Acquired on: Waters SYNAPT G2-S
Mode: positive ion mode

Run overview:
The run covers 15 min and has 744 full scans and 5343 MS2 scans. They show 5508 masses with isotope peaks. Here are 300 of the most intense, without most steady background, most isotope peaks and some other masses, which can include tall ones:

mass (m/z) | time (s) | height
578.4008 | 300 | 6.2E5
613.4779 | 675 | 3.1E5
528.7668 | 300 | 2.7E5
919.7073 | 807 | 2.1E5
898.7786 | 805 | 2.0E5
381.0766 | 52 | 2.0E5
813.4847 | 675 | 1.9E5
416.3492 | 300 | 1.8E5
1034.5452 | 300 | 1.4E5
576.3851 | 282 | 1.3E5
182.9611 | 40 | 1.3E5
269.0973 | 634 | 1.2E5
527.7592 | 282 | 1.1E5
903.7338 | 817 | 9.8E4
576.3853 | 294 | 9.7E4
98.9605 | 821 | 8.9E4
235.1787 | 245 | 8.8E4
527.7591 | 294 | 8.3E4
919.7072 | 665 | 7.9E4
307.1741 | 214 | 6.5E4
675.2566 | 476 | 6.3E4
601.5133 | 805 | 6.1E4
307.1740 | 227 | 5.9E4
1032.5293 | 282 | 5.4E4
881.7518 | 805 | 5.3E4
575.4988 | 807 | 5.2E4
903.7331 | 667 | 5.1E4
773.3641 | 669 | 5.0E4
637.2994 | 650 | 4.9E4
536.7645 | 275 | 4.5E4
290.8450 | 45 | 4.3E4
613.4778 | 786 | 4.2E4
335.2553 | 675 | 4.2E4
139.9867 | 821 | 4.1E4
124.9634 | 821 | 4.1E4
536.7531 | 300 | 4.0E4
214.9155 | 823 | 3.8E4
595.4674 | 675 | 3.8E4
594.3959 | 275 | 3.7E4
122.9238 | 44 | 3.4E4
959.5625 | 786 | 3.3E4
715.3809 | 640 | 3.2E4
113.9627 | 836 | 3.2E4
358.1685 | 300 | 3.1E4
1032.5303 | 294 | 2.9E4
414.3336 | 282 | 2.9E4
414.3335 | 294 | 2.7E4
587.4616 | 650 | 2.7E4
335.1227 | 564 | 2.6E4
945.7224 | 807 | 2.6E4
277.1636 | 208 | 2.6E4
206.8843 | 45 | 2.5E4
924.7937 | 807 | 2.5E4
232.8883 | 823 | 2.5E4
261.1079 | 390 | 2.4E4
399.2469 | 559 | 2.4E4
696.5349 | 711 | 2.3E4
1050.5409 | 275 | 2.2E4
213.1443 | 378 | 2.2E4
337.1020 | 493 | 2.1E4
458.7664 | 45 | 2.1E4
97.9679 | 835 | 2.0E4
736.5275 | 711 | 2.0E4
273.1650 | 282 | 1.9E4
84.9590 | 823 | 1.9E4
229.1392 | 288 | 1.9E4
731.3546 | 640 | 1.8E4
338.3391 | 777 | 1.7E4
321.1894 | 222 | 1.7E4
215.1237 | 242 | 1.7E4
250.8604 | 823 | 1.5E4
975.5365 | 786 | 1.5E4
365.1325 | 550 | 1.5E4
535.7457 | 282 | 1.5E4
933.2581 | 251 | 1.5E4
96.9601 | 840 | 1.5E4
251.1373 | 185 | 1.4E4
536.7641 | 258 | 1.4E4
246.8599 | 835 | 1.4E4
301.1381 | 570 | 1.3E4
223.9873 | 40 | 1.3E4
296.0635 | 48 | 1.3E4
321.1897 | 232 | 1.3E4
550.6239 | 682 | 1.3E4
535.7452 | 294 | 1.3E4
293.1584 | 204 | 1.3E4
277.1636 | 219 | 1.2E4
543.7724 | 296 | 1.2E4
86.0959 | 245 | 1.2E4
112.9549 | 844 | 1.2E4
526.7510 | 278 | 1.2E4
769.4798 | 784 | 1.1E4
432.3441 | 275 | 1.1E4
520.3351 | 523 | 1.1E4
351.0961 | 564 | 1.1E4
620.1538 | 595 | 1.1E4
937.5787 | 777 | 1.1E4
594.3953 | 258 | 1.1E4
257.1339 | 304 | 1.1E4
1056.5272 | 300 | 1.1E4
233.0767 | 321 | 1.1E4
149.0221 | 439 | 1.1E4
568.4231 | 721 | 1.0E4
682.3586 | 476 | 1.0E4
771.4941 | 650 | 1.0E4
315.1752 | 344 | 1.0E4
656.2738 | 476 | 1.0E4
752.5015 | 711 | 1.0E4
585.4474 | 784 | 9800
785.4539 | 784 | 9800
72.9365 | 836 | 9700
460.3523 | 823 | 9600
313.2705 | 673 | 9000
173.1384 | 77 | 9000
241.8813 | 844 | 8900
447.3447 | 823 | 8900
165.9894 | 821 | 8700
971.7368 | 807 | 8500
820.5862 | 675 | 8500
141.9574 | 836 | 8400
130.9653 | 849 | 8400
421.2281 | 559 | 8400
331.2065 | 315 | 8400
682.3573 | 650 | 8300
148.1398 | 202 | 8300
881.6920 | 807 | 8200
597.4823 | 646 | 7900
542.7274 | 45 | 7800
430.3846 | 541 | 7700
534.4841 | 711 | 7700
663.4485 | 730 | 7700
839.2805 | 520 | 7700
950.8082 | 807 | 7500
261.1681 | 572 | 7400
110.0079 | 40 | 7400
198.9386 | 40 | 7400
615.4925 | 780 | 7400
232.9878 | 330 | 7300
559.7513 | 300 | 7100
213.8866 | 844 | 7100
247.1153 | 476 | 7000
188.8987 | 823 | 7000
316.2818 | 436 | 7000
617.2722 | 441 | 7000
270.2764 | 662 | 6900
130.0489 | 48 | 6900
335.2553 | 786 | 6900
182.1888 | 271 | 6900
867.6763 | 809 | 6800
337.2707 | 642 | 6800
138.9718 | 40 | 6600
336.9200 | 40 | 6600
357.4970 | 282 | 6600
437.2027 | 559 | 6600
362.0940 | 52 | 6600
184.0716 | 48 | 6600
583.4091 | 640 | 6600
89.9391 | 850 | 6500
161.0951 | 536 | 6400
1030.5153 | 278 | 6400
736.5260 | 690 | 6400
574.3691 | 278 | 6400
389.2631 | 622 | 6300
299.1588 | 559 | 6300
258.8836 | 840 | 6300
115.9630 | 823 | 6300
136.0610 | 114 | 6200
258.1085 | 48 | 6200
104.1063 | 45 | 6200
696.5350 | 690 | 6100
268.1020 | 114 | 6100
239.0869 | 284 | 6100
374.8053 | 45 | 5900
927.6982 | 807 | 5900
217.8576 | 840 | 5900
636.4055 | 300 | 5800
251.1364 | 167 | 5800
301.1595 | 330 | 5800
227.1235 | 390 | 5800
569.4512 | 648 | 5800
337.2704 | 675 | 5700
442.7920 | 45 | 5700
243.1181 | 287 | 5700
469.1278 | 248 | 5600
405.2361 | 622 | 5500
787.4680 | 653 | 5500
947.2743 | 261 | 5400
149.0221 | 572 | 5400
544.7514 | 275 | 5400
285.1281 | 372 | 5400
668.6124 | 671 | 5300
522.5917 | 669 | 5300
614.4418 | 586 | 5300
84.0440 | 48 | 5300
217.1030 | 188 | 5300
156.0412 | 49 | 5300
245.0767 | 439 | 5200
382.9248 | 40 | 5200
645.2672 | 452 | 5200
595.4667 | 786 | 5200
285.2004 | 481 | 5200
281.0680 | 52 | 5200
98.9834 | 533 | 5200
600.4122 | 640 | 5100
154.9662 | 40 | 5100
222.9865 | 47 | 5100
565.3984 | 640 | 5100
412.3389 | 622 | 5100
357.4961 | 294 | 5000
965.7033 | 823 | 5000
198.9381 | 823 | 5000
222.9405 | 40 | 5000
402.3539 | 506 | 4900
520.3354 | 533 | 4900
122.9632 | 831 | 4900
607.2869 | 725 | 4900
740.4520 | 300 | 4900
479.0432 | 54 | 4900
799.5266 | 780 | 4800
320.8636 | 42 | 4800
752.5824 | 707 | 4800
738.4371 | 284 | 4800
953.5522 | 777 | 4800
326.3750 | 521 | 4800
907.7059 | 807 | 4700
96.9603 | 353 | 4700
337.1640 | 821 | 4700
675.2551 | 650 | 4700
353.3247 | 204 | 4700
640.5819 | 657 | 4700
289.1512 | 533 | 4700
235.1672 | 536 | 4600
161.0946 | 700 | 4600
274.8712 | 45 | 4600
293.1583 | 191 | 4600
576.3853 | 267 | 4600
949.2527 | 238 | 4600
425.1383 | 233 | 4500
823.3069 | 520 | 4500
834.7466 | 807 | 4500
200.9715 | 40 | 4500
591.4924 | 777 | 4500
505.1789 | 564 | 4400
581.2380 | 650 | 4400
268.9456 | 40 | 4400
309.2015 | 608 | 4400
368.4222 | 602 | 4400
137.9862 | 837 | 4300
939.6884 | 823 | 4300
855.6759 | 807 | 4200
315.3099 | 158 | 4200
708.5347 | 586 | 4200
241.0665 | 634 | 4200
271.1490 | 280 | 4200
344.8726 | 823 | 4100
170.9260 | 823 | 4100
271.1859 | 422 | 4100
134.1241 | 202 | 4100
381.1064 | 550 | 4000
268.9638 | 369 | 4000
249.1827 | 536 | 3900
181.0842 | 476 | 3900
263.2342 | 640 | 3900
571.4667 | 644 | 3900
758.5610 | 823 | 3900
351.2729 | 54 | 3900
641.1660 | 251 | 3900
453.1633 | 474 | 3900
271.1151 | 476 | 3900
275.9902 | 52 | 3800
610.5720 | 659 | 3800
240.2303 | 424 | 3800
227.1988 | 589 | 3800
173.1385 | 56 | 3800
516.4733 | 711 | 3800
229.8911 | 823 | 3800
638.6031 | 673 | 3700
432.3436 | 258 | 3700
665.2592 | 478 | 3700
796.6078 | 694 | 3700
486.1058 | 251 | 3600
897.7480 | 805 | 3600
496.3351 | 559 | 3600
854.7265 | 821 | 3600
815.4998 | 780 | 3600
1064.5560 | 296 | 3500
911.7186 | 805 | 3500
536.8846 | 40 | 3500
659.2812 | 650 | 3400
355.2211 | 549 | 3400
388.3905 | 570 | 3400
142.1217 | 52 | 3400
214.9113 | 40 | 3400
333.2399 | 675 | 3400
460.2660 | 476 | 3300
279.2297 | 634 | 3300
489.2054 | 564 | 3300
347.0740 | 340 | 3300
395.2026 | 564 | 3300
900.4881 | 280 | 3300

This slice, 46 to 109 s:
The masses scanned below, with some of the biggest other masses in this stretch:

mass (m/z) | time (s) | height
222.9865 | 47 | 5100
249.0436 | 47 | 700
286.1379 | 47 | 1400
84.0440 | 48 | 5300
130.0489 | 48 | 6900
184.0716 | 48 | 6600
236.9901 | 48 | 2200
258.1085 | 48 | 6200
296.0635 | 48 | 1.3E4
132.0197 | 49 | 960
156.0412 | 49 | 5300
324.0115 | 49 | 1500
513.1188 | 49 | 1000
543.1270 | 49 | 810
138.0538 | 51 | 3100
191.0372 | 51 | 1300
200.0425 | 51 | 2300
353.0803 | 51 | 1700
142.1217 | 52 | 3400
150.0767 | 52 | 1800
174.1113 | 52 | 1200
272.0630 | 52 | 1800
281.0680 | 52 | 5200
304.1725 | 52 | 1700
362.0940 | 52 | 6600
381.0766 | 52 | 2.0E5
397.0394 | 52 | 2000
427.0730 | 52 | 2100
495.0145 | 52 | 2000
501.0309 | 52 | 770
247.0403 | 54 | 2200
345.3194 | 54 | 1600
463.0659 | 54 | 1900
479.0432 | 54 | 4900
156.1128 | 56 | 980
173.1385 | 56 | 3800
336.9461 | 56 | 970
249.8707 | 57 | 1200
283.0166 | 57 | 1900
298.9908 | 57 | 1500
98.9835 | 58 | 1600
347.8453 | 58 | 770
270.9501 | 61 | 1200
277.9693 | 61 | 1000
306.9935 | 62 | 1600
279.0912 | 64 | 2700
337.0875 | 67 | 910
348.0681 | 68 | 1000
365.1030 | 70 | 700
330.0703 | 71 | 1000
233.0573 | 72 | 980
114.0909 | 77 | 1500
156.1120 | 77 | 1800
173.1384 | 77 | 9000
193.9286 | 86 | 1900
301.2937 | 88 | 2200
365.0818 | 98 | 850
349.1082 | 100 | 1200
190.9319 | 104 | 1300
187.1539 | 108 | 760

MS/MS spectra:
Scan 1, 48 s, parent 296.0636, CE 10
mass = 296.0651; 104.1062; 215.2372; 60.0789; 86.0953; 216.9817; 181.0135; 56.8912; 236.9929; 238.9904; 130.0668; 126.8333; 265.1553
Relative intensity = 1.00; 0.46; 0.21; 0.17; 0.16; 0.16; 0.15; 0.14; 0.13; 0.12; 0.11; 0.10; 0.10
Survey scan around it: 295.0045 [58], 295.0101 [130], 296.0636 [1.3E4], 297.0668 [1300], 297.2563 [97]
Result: [M+K]+ of C8H20NO6P; best candidate, uncertain: Glycero-3-phosphocholine, C[N+](C)(C)CCOP(=O)([O-])OCC(O)CO.

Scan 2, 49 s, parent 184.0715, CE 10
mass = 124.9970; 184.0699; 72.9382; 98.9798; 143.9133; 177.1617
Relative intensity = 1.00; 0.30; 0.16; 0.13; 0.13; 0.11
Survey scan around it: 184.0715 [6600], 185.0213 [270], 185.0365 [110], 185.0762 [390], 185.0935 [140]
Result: The ion is C5H15NO4P+. This scan alone may not settle the call. Some main peaks are unassigned, so the spectrum may be mixed.

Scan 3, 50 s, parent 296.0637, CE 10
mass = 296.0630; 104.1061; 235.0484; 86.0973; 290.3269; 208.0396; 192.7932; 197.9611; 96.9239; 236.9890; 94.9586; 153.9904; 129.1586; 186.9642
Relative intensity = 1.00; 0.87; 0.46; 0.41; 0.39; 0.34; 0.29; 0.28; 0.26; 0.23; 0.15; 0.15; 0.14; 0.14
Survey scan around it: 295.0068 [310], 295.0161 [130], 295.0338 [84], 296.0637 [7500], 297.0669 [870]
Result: The ion is C8H20KNO6P+. Another ion of the same compound would help confirm this.

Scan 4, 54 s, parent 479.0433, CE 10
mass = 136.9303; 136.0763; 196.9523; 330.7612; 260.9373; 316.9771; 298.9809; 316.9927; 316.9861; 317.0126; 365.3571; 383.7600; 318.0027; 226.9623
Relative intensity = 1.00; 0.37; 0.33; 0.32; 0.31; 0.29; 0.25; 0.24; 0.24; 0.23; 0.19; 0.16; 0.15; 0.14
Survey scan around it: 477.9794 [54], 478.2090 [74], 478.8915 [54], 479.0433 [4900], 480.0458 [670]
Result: Precursor loses C6H10O5 to 316.9927, C6H12O6 to 298.9809.

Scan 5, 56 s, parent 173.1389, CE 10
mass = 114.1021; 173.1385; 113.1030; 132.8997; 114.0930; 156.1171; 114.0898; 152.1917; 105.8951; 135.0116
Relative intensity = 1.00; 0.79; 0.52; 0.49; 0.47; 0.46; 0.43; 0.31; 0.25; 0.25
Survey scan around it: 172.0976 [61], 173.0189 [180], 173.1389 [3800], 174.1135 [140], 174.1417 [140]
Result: Tentative composition C7H17N4O+. This spectrum alone may not be enough to confirm it. Some main peaks are unassigned, so the spectrum may be mixed.

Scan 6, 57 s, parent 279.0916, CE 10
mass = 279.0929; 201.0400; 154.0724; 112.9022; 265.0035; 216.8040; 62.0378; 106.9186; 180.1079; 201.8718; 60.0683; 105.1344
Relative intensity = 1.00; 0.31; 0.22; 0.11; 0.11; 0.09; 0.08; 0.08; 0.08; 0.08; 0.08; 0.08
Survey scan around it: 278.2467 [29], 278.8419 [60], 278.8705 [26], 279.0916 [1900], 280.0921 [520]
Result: Tentative composition C18H16OP+.

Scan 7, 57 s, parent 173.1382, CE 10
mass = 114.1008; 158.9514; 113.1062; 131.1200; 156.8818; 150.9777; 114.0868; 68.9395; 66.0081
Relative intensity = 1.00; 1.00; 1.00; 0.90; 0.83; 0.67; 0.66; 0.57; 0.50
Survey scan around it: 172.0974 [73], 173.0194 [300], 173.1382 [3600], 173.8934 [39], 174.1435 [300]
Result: Tentative composition C7H17N4O+. Some main peaks are unassigned, so the spectrum may be mixed.

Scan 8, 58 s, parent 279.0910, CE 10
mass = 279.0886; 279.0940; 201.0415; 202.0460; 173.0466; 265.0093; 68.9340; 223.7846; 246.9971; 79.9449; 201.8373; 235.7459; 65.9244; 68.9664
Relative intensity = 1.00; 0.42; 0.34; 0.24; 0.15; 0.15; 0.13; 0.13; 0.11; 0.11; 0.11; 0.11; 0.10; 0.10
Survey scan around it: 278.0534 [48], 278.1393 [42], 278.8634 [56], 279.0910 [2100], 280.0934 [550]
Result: Tentative composition C18H16OP+. Some main peaks are unassigned, so the spectrum may be mixed.

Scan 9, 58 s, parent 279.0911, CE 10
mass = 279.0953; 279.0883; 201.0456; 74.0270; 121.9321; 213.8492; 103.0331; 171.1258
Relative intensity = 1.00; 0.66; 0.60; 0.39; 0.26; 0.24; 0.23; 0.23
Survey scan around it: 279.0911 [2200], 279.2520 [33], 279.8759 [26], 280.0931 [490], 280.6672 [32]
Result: [M+H]+ of C18H15OP; best candidate, uncertain: Triphenylphosphine oxide, O=P(c1ccccc1)(c1ccccc1)c1ccccc1.
Peak formulas, by exact mass:
279.0953: precursor
201.0456: C12H10OP+ (loss of C6H6)
Candidates for C18H15OP [M+H]+, with the chance of each:
64% Triphenylphosphine oxide, O=P(c1ccccc1)(c1ccccc1)c1ccccc1
36% other

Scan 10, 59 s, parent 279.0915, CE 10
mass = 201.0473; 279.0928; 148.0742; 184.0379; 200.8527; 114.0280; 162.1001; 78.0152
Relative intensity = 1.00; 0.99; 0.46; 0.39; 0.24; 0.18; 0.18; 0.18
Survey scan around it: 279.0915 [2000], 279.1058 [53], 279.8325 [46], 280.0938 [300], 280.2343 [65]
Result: The ion is C18H16OP+. This scan alone may not settle the call.

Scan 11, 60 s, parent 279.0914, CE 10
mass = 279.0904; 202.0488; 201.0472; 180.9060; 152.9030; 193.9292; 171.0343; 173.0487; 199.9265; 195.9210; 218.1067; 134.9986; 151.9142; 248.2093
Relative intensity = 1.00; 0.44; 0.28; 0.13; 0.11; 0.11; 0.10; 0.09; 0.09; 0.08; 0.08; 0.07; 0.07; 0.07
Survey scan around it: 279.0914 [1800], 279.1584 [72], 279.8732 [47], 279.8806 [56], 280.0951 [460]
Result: The ion is C18H16OP+.

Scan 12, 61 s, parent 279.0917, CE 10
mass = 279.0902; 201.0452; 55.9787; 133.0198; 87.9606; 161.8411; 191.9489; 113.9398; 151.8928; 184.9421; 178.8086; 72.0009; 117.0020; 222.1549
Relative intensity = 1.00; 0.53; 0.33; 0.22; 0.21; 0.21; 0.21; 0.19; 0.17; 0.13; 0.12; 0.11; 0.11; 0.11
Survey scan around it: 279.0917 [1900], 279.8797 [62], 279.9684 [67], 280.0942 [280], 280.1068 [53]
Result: [M+H]+ of C18H15OP; best candidate, uncertain: Triphenylphosphine oxide, O=P(c1ccccc1)(c1ccccc1)c1ccccc1. Some main peaks are unassigned, so the spectrum may be mixed.

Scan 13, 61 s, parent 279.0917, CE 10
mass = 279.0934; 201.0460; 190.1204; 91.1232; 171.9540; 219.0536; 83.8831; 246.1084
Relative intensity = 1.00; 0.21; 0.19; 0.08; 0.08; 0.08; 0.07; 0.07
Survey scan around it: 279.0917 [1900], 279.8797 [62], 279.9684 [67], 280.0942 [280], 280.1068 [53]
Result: [M+H]+ of C18H15OP; best candidate, uncertain: Triphenylphosphine oxide, O=P(c1ccccc1)(c1ccccc1)c1ccccc1.

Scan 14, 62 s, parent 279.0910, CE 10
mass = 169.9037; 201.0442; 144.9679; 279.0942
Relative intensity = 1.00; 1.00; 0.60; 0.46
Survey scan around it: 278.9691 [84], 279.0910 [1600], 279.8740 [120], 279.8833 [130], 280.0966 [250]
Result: The ion is C18H16OP+. This scan alone may not settle the call. Some main peaks are unassigned, so the spectrum may be mixed.

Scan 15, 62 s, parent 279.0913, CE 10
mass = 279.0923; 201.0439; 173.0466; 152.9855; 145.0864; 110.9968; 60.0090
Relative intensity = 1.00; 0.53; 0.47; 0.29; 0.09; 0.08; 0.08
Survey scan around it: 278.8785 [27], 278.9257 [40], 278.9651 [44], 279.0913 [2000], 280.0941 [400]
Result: The ion is C18H16OP+. This scan alone may not settle the call. Some main peaks are unassigned, so the spectrum may be mixed.

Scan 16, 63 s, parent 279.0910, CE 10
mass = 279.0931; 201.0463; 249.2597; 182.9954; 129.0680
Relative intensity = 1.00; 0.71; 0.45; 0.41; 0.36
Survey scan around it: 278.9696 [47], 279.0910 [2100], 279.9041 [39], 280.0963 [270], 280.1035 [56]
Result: Tentatively Triphenylphosphine oxide, O=P(c1ccccc1)(c1ccccc1)c1ccccc1 or a related isomer (C18H15OP, [M+H]+).

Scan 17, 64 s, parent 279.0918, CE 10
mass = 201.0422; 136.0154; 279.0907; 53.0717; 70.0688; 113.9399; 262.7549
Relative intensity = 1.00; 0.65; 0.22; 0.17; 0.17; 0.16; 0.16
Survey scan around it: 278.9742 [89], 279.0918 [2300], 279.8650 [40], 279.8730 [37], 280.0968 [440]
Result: The ion is C18H16OP+. This scan alone may not settle the call. Some main peaks are unassigned, so the spectrum may be mixed.

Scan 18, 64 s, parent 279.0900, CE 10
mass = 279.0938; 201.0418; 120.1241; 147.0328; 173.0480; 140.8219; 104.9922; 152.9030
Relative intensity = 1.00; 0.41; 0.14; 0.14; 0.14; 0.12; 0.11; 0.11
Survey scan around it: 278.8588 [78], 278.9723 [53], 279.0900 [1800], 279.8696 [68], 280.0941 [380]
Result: Tentative composition C18H16OP+. Some main peaks are unassigned, so the spectrum may be mixed.

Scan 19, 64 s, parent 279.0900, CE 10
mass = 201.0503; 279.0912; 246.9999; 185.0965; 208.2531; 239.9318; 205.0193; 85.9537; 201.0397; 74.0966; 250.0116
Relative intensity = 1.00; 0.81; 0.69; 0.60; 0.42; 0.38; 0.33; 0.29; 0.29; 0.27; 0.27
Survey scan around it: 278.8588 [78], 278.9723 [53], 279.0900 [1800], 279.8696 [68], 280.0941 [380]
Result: The ion is C18H16OP+. This scan alone may not settle the call. Some main peaks are unassigned, so the spectrum may be mixed.

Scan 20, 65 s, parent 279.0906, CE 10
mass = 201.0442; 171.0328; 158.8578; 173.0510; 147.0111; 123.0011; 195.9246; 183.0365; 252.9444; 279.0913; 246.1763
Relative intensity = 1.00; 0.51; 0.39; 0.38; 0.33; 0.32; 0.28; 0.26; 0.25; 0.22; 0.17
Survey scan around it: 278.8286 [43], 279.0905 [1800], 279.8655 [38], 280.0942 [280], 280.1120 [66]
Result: Tentative composition C18H16OP+. This scan alone may not settle the call. Some main peaks are unassigned, so the spectrum may be mixed.

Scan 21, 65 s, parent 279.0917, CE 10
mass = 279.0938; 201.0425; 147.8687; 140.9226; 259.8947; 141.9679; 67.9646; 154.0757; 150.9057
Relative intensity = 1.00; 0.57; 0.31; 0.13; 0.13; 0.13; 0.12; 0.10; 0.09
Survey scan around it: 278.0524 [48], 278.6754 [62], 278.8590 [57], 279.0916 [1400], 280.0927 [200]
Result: Tentative composition C18H16OP+. Some main peaks are unassigned, so the spectrum may be mixed.

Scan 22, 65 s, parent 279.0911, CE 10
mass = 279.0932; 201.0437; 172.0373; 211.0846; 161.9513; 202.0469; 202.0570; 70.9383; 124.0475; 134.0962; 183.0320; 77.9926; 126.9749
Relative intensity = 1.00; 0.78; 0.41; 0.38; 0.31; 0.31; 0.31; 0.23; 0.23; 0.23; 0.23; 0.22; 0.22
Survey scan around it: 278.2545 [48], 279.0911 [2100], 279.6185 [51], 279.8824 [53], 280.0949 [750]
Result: The ion is C18H16OP+. Some main peaks are unassigned, so the spectrum may be mixed.

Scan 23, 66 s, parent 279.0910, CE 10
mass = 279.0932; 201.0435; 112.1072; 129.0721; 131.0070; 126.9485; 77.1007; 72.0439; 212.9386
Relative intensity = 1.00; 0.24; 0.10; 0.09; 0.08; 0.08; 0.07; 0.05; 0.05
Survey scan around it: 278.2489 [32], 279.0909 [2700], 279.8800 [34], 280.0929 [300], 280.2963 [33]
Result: Tentative composition C18H16OP+.

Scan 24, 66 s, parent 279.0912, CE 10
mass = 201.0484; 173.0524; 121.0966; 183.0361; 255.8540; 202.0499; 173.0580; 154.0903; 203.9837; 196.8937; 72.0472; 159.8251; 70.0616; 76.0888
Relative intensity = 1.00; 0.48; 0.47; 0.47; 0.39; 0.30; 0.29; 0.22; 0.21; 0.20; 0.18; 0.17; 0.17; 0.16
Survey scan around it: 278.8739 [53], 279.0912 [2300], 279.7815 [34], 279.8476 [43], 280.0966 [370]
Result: The ion is C18H16OP+. Some main peaks are unassigned, so the spectrum may be mixed.

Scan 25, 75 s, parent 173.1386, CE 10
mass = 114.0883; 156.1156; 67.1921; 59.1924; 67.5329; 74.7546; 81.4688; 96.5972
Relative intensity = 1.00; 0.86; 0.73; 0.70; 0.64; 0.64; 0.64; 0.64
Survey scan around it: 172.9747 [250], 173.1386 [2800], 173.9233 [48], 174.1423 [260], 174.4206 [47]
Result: The ion is C7H17N4O+. This scan alone may not settle the call. Some main peaks are unassigned, so the spectrum may be mixed.

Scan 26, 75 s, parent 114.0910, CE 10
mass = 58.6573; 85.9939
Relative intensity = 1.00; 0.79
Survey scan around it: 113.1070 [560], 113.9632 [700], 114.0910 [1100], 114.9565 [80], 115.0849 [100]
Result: The ion is C6H12NO+. Possibly formed in the source. Some main peaks are unassigned, so the spectrum may be mixed.

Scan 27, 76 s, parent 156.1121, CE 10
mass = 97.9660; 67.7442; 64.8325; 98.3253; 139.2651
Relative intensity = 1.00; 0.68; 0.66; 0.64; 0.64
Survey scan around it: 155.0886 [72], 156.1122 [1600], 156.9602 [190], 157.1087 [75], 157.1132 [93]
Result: The ion is C7H14N3O+. Another ion of the same compound would help confirm this. Some main peaks are unassigned, so the spectrum may be mixed.

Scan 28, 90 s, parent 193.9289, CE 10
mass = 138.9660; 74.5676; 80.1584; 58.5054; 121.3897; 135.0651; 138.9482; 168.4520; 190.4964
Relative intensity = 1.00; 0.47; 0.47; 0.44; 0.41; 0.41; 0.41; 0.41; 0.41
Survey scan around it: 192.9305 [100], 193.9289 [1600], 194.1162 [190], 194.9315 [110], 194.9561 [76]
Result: Reads as inorganic or metal-containing ion. This scan alone may not settle the call.

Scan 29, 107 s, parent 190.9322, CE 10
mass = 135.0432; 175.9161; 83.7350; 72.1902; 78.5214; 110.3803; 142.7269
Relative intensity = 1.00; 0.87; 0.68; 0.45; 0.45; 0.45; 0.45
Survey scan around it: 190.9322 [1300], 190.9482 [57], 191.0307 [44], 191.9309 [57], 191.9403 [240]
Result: Reads as inorganic or metal-containing ion. This scan alone may not settle the call.

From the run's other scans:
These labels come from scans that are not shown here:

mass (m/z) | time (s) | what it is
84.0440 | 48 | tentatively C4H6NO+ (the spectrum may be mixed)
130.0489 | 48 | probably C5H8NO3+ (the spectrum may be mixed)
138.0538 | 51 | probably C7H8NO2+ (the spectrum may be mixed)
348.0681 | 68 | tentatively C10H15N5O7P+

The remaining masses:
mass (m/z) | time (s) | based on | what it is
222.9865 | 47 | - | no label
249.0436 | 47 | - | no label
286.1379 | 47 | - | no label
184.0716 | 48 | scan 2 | probably C5H15NO4P+ (the spectrum may be mixed)
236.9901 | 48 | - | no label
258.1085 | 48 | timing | probably [M+H]+ of the molecule that gives 296.0635 (tentatively Glycero-3-phosphocholine)
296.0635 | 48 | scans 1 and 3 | tentatively Glycero-3-phosphocholine, C8H20NO6P [M+K]+
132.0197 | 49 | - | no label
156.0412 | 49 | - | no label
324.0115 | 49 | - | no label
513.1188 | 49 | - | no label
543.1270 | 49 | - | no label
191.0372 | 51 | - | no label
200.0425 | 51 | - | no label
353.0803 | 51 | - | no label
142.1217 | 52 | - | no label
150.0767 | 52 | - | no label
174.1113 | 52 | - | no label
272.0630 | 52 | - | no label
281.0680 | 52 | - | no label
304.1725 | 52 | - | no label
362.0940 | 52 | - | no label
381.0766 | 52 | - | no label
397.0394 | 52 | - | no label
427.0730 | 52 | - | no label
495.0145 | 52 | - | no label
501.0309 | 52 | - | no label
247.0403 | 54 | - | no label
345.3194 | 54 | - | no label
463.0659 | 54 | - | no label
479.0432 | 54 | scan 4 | no label
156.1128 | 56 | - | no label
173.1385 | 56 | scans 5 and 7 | tentatively C7H17N4O+ (the spectrum may be mixed)
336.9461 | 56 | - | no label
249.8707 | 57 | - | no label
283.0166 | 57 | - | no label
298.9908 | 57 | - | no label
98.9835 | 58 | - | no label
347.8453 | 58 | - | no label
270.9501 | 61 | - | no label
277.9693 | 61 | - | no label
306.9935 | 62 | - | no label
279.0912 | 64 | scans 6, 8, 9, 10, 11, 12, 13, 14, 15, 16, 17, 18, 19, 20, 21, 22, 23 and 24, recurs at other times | tentatively Triphenylphosphine oxide, C18H15OP [M+H]+, usually a lab contaminant (perhaps background, or a peak's tail)
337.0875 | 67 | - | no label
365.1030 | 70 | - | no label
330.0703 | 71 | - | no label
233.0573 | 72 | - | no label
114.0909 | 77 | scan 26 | probably C6H12NO+ (the spectrum may be mixed)
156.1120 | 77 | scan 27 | probably C7H14N3O+ (the spectrum may be mixed)
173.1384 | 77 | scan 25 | probably C7H17N4O+ (the spectrum may be mixed)
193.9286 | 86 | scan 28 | probably an inorganic or metal-containing ion
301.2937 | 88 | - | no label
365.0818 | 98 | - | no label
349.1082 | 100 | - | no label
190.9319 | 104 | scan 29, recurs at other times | probably an inorganic or metal-containing ion (perhaps background, or a peak's tail)
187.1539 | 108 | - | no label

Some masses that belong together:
- At 48 s, 2 masses probably come from one molecule, tentatively Glycero-3-phosphocholine (C8H20NO6P): 296.0635 [M+K]+ and 258.1085 [M+H]+.